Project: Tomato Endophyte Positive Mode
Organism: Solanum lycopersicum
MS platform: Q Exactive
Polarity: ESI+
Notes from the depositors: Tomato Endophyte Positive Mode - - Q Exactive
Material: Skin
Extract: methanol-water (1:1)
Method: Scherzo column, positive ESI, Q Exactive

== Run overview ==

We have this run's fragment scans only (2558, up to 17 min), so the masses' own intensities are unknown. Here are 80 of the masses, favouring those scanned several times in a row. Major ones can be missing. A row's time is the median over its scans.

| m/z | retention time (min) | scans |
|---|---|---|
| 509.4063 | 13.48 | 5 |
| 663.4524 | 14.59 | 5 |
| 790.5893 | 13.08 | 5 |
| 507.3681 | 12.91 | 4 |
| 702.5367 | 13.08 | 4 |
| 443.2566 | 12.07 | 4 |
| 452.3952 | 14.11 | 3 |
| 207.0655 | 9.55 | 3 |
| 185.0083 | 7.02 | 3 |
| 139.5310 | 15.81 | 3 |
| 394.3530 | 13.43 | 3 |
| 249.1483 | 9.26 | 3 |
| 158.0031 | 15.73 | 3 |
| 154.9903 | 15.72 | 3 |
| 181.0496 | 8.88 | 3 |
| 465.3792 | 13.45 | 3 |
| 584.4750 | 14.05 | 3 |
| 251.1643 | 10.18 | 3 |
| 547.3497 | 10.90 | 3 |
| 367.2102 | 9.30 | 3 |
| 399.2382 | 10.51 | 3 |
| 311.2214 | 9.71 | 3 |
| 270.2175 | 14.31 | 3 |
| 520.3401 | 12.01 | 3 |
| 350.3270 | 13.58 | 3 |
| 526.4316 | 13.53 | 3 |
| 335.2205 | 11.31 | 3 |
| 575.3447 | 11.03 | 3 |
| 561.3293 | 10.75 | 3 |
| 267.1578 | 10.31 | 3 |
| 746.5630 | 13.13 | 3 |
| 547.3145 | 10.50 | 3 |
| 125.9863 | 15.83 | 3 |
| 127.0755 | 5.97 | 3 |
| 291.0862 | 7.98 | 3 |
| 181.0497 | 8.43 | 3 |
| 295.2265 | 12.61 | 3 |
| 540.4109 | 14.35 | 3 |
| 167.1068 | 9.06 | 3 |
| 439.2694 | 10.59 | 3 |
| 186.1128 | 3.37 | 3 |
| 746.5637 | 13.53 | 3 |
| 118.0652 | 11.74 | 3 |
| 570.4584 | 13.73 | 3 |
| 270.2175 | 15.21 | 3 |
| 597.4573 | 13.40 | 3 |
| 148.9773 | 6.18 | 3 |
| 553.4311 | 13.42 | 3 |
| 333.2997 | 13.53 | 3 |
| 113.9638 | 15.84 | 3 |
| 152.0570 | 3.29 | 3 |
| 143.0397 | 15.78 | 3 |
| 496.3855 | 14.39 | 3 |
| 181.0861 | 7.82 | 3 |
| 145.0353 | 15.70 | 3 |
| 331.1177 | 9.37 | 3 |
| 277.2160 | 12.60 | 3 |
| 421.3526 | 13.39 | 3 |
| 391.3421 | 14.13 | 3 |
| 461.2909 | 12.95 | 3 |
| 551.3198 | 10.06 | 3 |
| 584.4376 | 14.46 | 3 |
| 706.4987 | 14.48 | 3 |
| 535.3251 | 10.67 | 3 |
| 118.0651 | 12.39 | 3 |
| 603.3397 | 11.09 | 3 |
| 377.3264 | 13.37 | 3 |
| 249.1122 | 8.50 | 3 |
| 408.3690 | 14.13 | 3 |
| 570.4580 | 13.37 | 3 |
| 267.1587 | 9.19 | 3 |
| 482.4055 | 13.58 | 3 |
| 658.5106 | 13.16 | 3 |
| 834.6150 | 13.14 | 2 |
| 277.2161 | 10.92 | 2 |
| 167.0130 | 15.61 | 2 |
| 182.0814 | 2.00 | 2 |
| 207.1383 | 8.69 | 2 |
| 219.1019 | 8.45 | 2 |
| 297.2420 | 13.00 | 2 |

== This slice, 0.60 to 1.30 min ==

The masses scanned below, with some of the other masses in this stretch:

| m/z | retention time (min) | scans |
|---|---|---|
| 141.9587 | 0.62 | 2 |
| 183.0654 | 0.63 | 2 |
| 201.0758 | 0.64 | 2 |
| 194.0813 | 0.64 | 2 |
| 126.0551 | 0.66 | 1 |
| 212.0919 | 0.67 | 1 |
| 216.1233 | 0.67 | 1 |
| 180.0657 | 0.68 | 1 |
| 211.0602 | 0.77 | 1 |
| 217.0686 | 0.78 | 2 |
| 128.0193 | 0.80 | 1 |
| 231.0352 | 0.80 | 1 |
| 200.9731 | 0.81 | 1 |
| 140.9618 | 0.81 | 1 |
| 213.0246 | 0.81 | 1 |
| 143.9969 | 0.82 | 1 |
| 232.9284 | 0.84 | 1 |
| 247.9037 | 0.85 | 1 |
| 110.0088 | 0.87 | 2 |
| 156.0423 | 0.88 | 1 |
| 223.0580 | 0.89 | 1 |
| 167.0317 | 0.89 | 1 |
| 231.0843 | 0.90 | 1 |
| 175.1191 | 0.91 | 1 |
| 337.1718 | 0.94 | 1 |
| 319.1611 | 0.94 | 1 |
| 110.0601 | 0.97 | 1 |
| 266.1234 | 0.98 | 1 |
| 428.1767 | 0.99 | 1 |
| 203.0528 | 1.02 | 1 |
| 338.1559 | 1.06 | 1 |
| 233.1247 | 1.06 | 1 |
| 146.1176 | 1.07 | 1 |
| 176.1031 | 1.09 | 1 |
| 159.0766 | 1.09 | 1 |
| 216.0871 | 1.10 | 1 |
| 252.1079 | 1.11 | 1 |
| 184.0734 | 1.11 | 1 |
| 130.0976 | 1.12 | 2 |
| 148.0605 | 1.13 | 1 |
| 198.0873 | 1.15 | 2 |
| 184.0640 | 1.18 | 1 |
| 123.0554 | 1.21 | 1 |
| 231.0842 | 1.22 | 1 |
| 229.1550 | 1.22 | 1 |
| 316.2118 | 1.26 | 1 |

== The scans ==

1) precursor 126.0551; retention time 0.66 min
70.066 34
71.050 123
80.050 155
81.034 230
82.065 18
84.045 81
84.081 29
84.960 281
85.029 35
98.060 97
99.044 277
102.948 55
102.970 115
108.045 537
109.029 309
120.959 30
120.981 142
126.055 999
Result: C6H8NO2+; most likely C6H7NO2 as [M+H]+. No structure assigned.
Ranked candidates for C6H7NO2 [M+H]+:
4-aminobenzene-1,3-diol, Nc1ccc(O)cc1O: 0.07
4-Aminocatechol, Nc1ccc(O)c(O)c1: 0.07
3-aminobenzene-1,2-diol, Nc1cccc(O)c1O: 0.07
2-aminobenzene-1,3-diol, Nc1c(O)cccc1O: 0.05
aminohydroquinone, Nc1cc(O)ccc1O: 0.04
none of these: 0.70
Peak formulas, by exact mass:
70.066 = C4H8N+ (C2O2 lost)
71.050 = C4H7O+ (C2HNO lost)
80.050 = C5H6N+ (CH2O2 lost)
81.034 = C5H5O+ (CH3NO lost)
84.045 = C4H6NO+ (C2H2O lost)
85.029 = C4H5O2+ (C2H3N lost)
98.060 = C5H8NO+ (CO lost)
99.044 = C5H7O2+ (HCN lost)
108.045 = C6H6NO+ (H2O lost)
109.029 = C6H5O2+ (NH3 lost)
126.055 = C6H8NO2+ precursor

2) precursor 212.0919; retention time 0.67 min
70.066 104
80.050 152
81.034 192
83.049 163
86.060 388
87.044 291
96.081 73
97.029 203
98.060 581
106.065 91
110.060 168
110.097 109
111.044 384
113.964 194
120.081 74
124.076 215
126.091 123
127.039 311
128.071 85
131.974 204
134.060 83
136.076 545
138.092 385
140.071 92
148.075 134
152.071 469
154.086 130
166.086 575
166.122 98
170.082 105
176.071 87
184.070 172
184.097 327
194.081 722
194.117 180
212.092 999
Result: Ion formula C10H14NO4+; adduct and structure open.
Peak formulas, by exact mass:
70.066 = C4H8N+
80.050 = C5H6N+
81.034 = C5H5O+
83.049 = C5H7O+
86.060 = C4H8NO+
87.044 = C4H7O2+
96.081 = C6H10N+
97.029 = C5H5O2+
98.060 = C5H8NO+
106.065 = C7H8N+
110.060 = C6H8NO+
110.097 = C7H12N+
111.044 = C6H7O2+
120.081 = C8H10N+ (C2H4O4 lost)
124.076 = C7H10NO+ (C3H4O3 lost)
126.091 = C7H12NO+ (C3H2O3 lost)
127.039 = C6H7O3+ (C4H7NO lost)
128.071 = C6H10NO2+ (C4H4O2 lost)
134.060 = C8H8NO+ (C2H6O3 lost)
136.076 = C8H10NO+ (C2H4O3 lost)
138.092 = C8H12NO+ (C2H2O3 lost)
140.071 = C7H10NO2+ (C3H4O2 lost)
148.075 = C9H10NO+ (CH2O2 + H2O lost)
152.071 = C8H10NO2+ (C2H4O2 lost)
154.086 = C8H12NO2+ (C2H2O2 lost)
166.086 = C9H12NO2+ (CH2O2 lost)
170.082 = C8H12NO3+ (C2H2O lost)
176.071 = C10H10NO2+ (2 H2O lost)
184.097 = C9H14NO3+ (CO lost)
194.081 = C10H12NO3+ (H2O lost)
212.092 = C10H14NO4+ precursor

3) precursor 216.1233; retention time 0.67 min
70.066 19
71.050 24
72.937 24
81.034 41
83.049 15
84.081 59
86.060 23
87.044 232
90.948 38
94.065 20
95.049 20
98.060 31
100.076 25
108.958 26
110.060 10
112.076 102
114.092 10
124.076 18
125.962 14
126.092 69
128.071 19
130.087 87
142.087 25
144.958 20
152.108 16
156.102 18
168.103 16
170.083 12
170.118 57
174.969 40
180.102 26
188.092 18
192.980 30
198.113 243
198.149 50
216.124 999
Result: C10H18NO4+; most likely C10H17NO4 as [M+H]+. No structure assigned.
Peak formulas, by exact mass:
70.066 = C4H8N+
71.050 = C4H7O+
81.034 = C5H5O+
83.049 = C5H7O+
84.081 = C5H10N+
86.060 = C4H8NO+
87.044 = C4H7O2+
94.065 = C6H8N+
95.049 = C6H7O+
98.060 = C5H8NO+
100.076 = C5H10NO+
110.060 = C6H8NO+
112.076 = C6H10NO+
114.092 = C6H12NO+
124.076 = C7H10NO+ (C3H8O3 lost)
126.092 = C7H12NO+ (C3H6O3 lost)
128.071 = C6H10NO2+ (C4H8O2 lost)
130.087 = C6H12NO2+ (C4H6O2 lost)
142.087 = C7H12NO2+ (C3H6O2 lost)
152.108 = C9H14NO+ (CH2O2 + H2O lost)
156.102 = C8H14NO2+ (C2H4O2 lost)
168.103 = C9H14NO2+ (CH4O2 lost)
170.118 = C9H16NO2+ (CH2O2 lost)
180.102 = C10H14NO2+ (2 H2O lost)
188.092 = C8H14NO4+ (C2H4 lost)
198.113 = C10H16NO3+ (H2O lost)
216.124 = C10H18NO4+ precursor

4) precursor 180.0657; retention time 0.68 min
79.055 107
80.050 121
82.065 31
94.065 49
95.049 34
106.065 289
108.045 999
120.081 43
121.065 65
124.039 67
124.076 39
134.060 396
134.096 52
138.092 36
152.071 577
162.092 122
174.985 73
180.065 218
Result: Ion formula C9H10NO3+; adduct and structure open.
Ranked candidates:
alapyridaine, CC(C(=O)[O-])[n+]1cc(O)ccc1CO as [M+H-H2O]+: 0.04
2-[2-formyl-5-(hydroxymethyl)pyrrol-1-yl]propanoic acid, CC(C(=O)O)n1c(C=O)ccc1CO as [M+H-H2O]+ (in silico): 0.04
CC1C(=O)OCc2ccc(C=O)n21 as [M+H]+: 0.03
none of these: 0.89
Peak formulas, by exact mass:
79.055 = C6H7+
80.050 = C5H6N+
94.065 = C6H8N+ (C3H2O3 lost)
106.065 = C7H8N+ (C2H2O3 lost)
108.045 = C6H6NO+ (C3H4O2 lost)
121.065 = C8H9O+ (CHNO2 lost)
124.039 = C6H6NO2+ (C3H4O lost)
134.060 = C8H8NO+ (CH2O2 lost)
152.071 = C8H10NO2+ (CO lost)
180.065 = C9H10NO3+ precursor

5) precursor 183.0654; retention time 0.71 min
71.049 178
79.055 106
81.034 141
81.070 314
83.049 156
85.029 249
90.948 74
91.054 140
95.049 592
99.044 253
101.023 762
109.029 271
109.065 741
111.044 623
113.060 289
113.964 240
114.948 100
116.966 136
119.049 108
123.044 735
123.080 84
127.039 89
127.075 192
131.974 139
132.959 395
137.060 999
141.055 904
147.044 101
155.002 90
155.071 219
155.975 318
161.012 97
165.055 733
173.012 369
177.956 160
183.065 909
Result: Ion formula C9H11O4+; adduct and structure open.
Peak formulas, by exact mass:
71.049 = C4H7O+
79.055 = C6H7+
81.034 = C5H5O+
81.070 = C6H9+
83.049 = C5H7O+
85.029 = C4H5O2+ (C5H6O2 lost)
91.054 = C7H7+ (C2H4O4 lost)
95.049 = C6H7O+ (C3H4O3 lost)
99.044 = C5H7O2+ (C4H4O2 lost)
101.023 = C4H5O3+ (C5H6O lost)
109.029 = C6H5O2+ (C3H6O2 lost)
109.065 = C7H9O+ (C2H2O3 lost)
111.044 = C6H7O2+ (C3H4O2 lost)
113.060 = C6H9O2+ (C3H2O2 lost)
119.049 = C8H7O+ (CH2O2 + H2O lost)
123.044 = C7H7O2+ (C2H4O2 lost)
127.039 = C6H7O3+ (C3H4O lost)
127.075 = C7H11O2+ (C2O2 lost)
137.060 = C8H9O2+ (CH2O2 lost)
141.055 = C7H9O3+ (C2H2O lost)
147.044 = C9H7O2+ (2 H2O lost)
155.071 = C8H11O3+ (CO lost)
165.055 = C9H9O3+ (H2O lost)
183.065 = C9H11O4+ precursor

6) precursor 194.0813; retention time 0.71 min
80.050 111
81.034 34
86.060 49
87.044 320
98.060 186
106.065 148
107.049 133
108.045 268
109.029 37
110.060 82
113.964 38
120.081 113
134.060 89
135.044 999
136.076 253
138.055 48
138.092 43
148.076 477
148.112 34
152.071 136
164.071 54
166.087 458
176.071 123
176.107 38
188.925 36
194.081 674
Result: Ion formula C10H12NO3+; adduct and structure open.
Peak formulas, by exact mass:
80.050 = C5H6N+
86.060 = C4H8NO+
87.044 = C4H7O2+
98.060 = C5H8NO+ (C5H4O2 lost)
106.065 = C7H8N+ (C3H4O3 lost)
107.049 = C7H7O+ (C3H5NO2 lost)
108.045 = C6H6NO+ (C4H6O2 lost)
110.060 = C6H8NO+ (C4H4O2 lost)
120.081 = C8H10N+ (C2H2O3 lost)
134.060 = C8H8NO+ (C2H4O2 lost)
135.044 = C8H7O2+ (C2H5NO lost)
136.076 = C8H10NO+ (C2H2O2 lost)
138.055 = C7H8NO2+ (C3H4O lost)
138.092 = C8H12NO+ (C2O2 lost)
148.076 = C9H10NO+ (CH2O2 lost)
152.071 = C8H10NO2+ (C2H2O lost)
164.071 = C9H10NO2+ (CH2O lost)
166.087 = C9H12NO2+ (CO lost)
176.071 = C10H10NO2+ (H2O lost)
194.081 = C10H12NO3+ precursor

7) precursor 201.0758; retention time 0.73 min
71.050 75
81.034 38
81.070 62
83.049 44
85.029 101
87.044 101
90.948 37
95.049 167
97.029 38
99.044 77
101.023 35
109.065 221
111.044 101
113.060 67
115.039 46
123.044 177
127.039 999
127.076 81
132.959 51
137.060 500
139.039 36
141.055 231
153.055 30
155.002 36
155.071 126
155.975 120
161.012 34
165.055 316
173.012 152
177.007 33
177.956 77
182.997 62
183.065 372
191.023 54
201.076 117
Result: Ion formula C9H13O5+; adduct and structure open.
Peak formulas, by exact mass:
71.050 = C4H7O+
81.070 = C6H9+
83.049 = C5H7O+
85.029 = C4H5O2+
87.044 = C4H7O2+
95.049 = C6H7O+
99.044 = C5H7O2+
109.065 = C7H9O+ (C2H4O4 lost)
111.044 = C6H7O2+ (C3H6O3 lost)
113.060 = C6H9O2+ (C3H4O3 lost)
115.039 = C5H7O3+ (C4H6O2 lost)
123.044 = C7H7O2+ (C2H6O3 lost)
127.039 = C6H7O3+ (C3H6O2 lost)
127.076 = C7H11O2+ (C2H2O3 lost)
137.060 = C8H9O2+ (CH2O2 + H2O lost)
141.055 = C7H9O3+ (C2H4O2 lost)
155.071 = C8H11O3+ (CH2O2 lost)
165.055 = C9H9O3+ (2 H2O lost)
183.065 = C9H11O4+ (H2O lost)
201.076 = C9H13O5+ precursor

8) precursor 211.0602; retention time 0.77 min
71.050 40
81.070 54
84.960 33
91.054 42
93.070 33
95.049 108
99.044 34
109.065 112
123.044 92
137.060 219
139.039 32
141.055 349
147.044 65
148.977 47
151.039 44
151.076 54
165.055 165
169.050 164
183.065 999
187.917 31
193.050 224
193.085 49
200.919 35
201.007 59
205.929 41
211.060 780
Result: Ion formula C10H11O5+; adduct and structure open.
Peak formulas, by exact mass:
81.070 = C6H9+
91.054 = C7H7+
95.049 = C6H7O+
109.065 = C7H9O+
123.044 = C7H7O2+ (C3H4O3 lost)
137.060 = C8H9O2+ (C2H2O3 lost)
141.055 = C7H9O3+ (C3H2O2 lost)
147.044 = C9H7O2+ (CH2O2 + H2O lost)
151.039 = C8H7O3+ (C2H4O2 lost)
165.055 = C9H9O3+ (CH2O2 lost)
169.050 = C8H9O4+ (C2H2O lost)
183.065 = C9H11O4+ (CO lost)
193.050 = C10H9O4+ (H2O lost)
211.060 = C10H11O5+ precursor

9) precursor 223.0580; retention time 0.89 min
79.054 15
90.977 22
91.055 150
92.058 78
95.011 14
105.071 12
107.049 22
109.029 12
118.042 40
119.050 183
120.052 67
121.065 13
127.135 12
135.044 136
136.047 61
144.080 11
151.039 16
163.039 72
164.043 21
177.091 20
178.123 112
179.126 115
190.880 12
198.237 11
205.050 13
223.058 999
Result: Ion formula C9H12NaO5+; adduct and structure open. This ion alone may not settle the call.
Peak formulas, by exact mass:
79.054 = C6H7+
91.055 = C7H7+
95.011 = C3H4NaO2+
105.071 = C8H9+
107.049 = C7H7O+
109.029 = C6H5O2+
118.042 = C8H6O+•
119.050 = C8H7O+
121.065 = C8H9O+
135.044 = C8H7O2+
151.039 = C8H7O3+
163.039 = C9H7O3+
223.058 = C9H12NaO5+ precursor

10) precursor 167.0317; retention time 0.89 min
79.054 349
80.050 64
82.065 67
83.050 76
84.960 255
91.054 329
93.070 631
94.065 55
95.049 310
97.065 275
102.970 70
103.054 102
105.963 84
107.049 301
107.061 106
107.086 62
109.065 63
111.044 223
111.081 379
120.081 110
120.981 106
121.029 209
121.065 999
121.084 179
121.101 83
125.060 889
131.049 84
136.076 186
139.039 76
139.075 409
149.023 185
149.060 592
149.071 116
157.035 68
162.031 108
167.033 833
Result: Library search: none. No confident formula. Fragments with one fitting formula: 111.044 C6H7O2+, 95.049 C6H7O+, 83.050 C5H7O+.

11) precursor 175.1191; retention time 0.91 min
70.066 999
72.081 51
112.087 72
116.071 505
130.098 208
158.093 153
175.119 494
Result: Ion formula C6H15N4O2+; adduct and structure open.
Peak formulas, by exact mass:
70.066 = C4H8N+
72.081 = C4H10N+
112.087 = C5H10N3+ (CH5NO2 lost)
116.071 = C5H10NO2+ (CH5N3 lost)
130.098 = C5H12N3O+ (CH3NO lost)
158.093 = C6H12N3O2+ (NH3 lost)
175.119 = C6H15N4O2+ precursor

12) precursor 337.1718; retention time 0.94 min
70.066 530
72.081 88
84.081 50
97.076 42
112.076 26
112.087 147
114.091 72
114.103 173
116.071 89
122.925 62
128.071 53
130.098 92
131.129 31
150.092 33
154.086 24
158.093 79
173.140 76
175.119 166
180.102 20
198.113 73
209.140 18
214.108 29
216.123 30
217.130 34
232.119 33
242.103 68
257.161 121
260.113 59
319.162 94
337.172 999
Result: C12H25N4O7+; most likely C12H24N4O7 as [M+H]+. No structure assigned.
Ranked candidates for C12H24N4O7 [M+H]+:
N2-Fructopyranosylarginine, N=C(N)NCCCC(NCC1(O)OCC(O)C(O)C1O)C(=O)O: 0.22
NC(N)=NCCCC(NCC(=O)C(O)C(O)C(O)CO)C(=O)O: 0.09
NC(N)=NCCCC(NC1C(O)OC(CO)C(O)C1O)C(=O)O: 0.05
none of these: 0.64
Peak formulas, by exact mass:
70.066 = C4H8N+
72.081 = C4H10N+
84.081 = C5H10N+
97.076 = C5H9N2+
112.076 = C6H10NO+
112.087 = C5H10N3+
114.091 = C6H12NO+
114.103 = C5H12N3+
116.071 = C5H10NO2+
128.071 = C6H10NO2+
130.098 = C5H12N3O+
131.129 = C5H15N4+
150.092 = C9H12NO+
154.086 = C8H12NO2+
158.093 = C6H12N3O2+
173.140 = C7H17N4O+
175.119 = C6H15N4O2+
198.113 = C10H16NO3+
214.108 = C10H16NO4+
216.123 = C10H18NO4+
217.130 = C8H17N4O3+
232.119 = C10H18NO5+
242.103 = C11H16NO5+
257.161 = C11H21N4O3+ (CH4O4 lost)
260.113 = C11H18NO6+ (CH7N3O lost)
319.162 = C12H23N4O6+ (H2O lost)
337.172 = C12H25N4O7+ precursor

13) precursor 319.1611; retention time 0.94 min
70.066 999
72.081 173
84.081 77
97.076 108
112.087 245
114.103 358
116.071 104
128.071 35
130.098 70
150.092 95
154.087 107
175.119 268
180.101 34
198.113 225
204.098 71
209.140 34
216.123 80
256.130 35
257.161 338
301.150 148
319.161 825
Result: Elutes with scan 12, and the two masses fit one molecule, C12H24N4O7, as [M+H]+ there and [M+H-H2O]+ here. The ion is then C12H23N4O6+.
Ranked candidates for C12H22N4O6 [M+H]+:
N=C(N)NCCCC(NC(CCCC(=O)O)C(=O)O)C(=O)O: 0.26
Imidazolone A, NC(CCCN=C1NC(=O)C(CC(O)C(O)CO)N1)C(=O)O: 0.05
none of these: 0.69
Peak formulas, by exact mass:
70.066 = C4H8N+
72.081 = C4H10N+
84.081 = C5H10N+
97.076 = C5H9N2+
112.087 = C5H10N3+
114.103 = C5H12N3+
116.071 = C5H10NO2+
130.098 = C5H12N3O+
150.092 = C9H12NO+
154.087 = C8H12NO2+
175.119 = C6H15N4O2+
198.113 = C10H16NO3+
204.098 = C7H14N3O4+
216.123 = C10H18NO4+
257.161 = C11H21N4O3+ (CH2O3 lost)
301.150 = C12H21N4O5+ (H2O lost)
319.161 = C12H23N4O6+ precursor

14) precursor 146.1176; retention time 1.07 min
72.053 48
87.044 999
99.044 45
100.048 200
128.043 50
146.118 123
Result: Tentatively Acetylcholine, CC(=O)OCC[N+](C)(C)C (C7H16NO2, [M]+).
Ranked candidates for C7H16NO2 [M]+:
Acetylcholine, CC(=O)OCC[N+](C)(C)C: 0.66
none of these: 0.34
Peak formulas, by exact mass:
87.044 = C4H7O2+ (C3H9N lost)
146.118 = C7H16NO2+ precursor

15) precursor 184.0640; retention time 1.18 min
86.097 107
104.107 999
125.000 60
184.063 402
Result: Likely choline sulfate, C[N+](C)(C)CCOS(=O)(=O)[O-] (C5H13NO4S, [M+H]+).
Ranked candidates for C5H13NO4S [M+H]+:
choline sulfate, C[N+](C)(C)CCOS(=O)(=O)[O-]: 0.73
none of these: 0.27
Peak formulas, by exact mass:
86.097 = C5H12N+ (H2O4S lost)
104.107 = C5H14NO+ choline
184.063 = C5H14NO4S+ precursor

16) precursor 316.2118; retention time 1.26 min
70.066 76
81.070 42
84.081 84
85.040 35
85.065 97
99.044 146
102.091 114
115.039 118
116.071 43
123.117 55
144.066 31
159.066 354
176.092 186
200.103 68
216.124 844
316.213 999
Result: Tentatively COC(=O)CCC(=O)OCCN1C(C)(C)CC(O)CC1(C)C (C16H29NO5, [M+H]+).
Ranked candidates for C16H29NO5 [M+H]+:
COC(=O)CCC(=O)OCCN1C(C)(C)CC(O)CC1(C)C: 0.65
C=C(CC(=O)OC)OOCCN1C(C)(C)CC(O)CC1(C)C: 0.06
COC(=O)CCC(=O)OCCN1C(C)(C)CCC(O)C1(C)C: 0.03
none of these: 0.26
Peak formulas, by exact mass:
70.066 = C4H8N+
81.070 = C6H9+
84.081 = C5H10N+
85.065 = C5H9O+
99.044 = C5H7O2+
102.091 = C5H12NO+
115.039 = C5H7O3+
116.071 = C5H10NO2+
123.117 = C9H15+
159.066 = C7H11O4+
176.092 = C7H14NO4+
216.124 = C10H18NO4+
316.213 = C16H30NO5+ precursor

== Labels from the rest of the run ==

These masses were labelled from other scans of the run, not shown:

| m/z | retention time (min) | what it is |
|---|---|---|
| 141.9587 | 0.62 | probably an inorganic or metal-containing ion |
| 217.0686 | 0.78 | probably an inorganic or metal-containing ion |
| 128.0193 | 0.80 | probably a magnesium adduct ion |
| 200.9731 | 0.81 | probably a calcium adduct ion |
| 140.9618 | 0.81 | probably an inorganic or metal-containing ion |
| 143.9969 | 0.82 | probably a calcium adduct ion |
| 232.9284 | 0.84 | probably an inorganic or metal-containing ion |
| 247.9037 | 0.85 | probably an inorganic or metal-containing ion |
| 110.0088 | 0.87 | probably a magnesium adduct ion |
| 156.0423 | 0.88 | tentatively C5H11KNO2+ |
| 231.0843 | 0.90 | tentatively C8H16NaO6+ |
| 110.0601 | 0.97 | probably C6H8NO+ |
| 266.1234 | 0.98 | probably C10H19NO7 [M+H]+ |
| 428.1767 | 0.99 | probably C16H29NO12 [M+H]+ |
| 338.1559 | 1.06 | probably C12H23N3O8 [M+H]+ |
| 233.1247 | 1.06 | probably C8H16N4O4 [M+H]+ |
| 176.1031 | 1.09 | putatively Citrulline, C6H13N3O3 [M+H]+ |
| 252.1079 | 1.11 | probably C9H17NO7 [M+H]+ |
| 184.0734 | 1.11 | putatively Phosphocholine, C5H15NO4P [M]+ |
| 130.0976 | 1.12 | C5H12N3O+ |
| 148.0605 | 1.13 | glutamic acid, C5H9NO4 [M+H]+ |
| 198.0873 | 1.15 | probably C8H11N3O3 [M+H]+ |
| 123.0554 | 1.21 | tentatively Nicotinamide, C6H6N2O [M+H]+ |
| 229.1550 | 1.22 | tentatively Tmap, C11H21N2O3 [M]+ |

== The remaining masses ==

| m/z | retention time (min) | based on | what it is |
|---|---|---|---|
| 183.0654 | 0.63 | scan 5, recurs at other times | C9H11O4+ (perhaps background, or a peak's tail) |
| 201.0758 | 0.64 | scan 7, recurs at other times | C9H13O5+ (perhaps background, or a peak's tail) |
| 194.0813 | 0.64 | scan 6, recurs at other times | C10H12NO3+ (perhaps background, or a peak's tail) |
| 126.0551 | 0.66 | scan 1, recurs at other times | probably C6H7NO2 [M+H]+ (perhaps background, or a peak's tail) |
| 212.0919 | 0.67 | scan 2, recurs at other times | C10H14NO4+ (perhaps background, or a peak's tail) |
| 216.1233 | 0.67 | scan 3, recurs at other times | probably C10H17NO4 [M+H]+ (perhaps background, or a peak's tail) |
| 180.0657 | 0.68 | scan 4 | C9H10NO3+ |
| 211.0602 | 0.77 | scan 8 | C10H11O5+ |
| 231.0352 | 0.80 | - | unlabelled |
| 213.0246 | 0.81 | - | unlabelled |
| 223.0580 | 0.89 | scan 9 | probably C9H12NaO5+ |
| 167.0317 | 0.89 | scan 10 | unlabelled |
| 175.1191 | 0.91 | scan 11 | C6H15N4O2+ |
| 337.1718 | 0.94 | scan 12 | probably C12H24N4O7 [M+H]+ |
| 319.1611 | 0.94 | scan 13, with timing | probably [M+H-H2O]+ of the molecule that gives 337.1718 (C12H24N4O7) |
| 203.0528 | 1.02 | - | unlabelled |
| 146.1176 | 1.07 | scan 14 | tentatively Acetylcholine, C7H16NO2 [M]+ |
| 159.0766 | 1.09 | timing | probably [M+H-NH3]+ of the molecule that gives 176.1031 (putatively Citrulline) |
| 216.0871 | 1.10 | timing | probably [M+H-2H2O]+ of the molecule that gives 252.1079 (C9H17NO7) |
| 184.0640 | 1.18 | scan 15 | likely choline sulfate, C5H13NO4S [M+H]+ |
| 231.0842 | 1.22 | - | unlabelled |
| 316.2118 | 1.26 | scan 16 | tentatively COC(=O)CCC(=O)OCCN1C(C)(C)CC(O)CC1(C)C, C16H29NO5 [M+H]+, usually a lab contaminant |

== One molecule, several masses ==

- At 0.94 min, 2 masses probably come from one molecule, C12H24N4O7: 337.1718 [M+H]+ and 319.1611 [M+H-H2O]+.
- At 1.09 min, 2 masses probably come from one molecule, putatively Citrulline (C6H13N3O3): 176.1031 [M+H]+ and 159.0766 [M+H-NH3]+.
- At 1.11 min, 2 masses probably come from one molecule, C9H17NO7: 252.1079 [M+H]+ and 216.0871 [M+H-2H2O]+.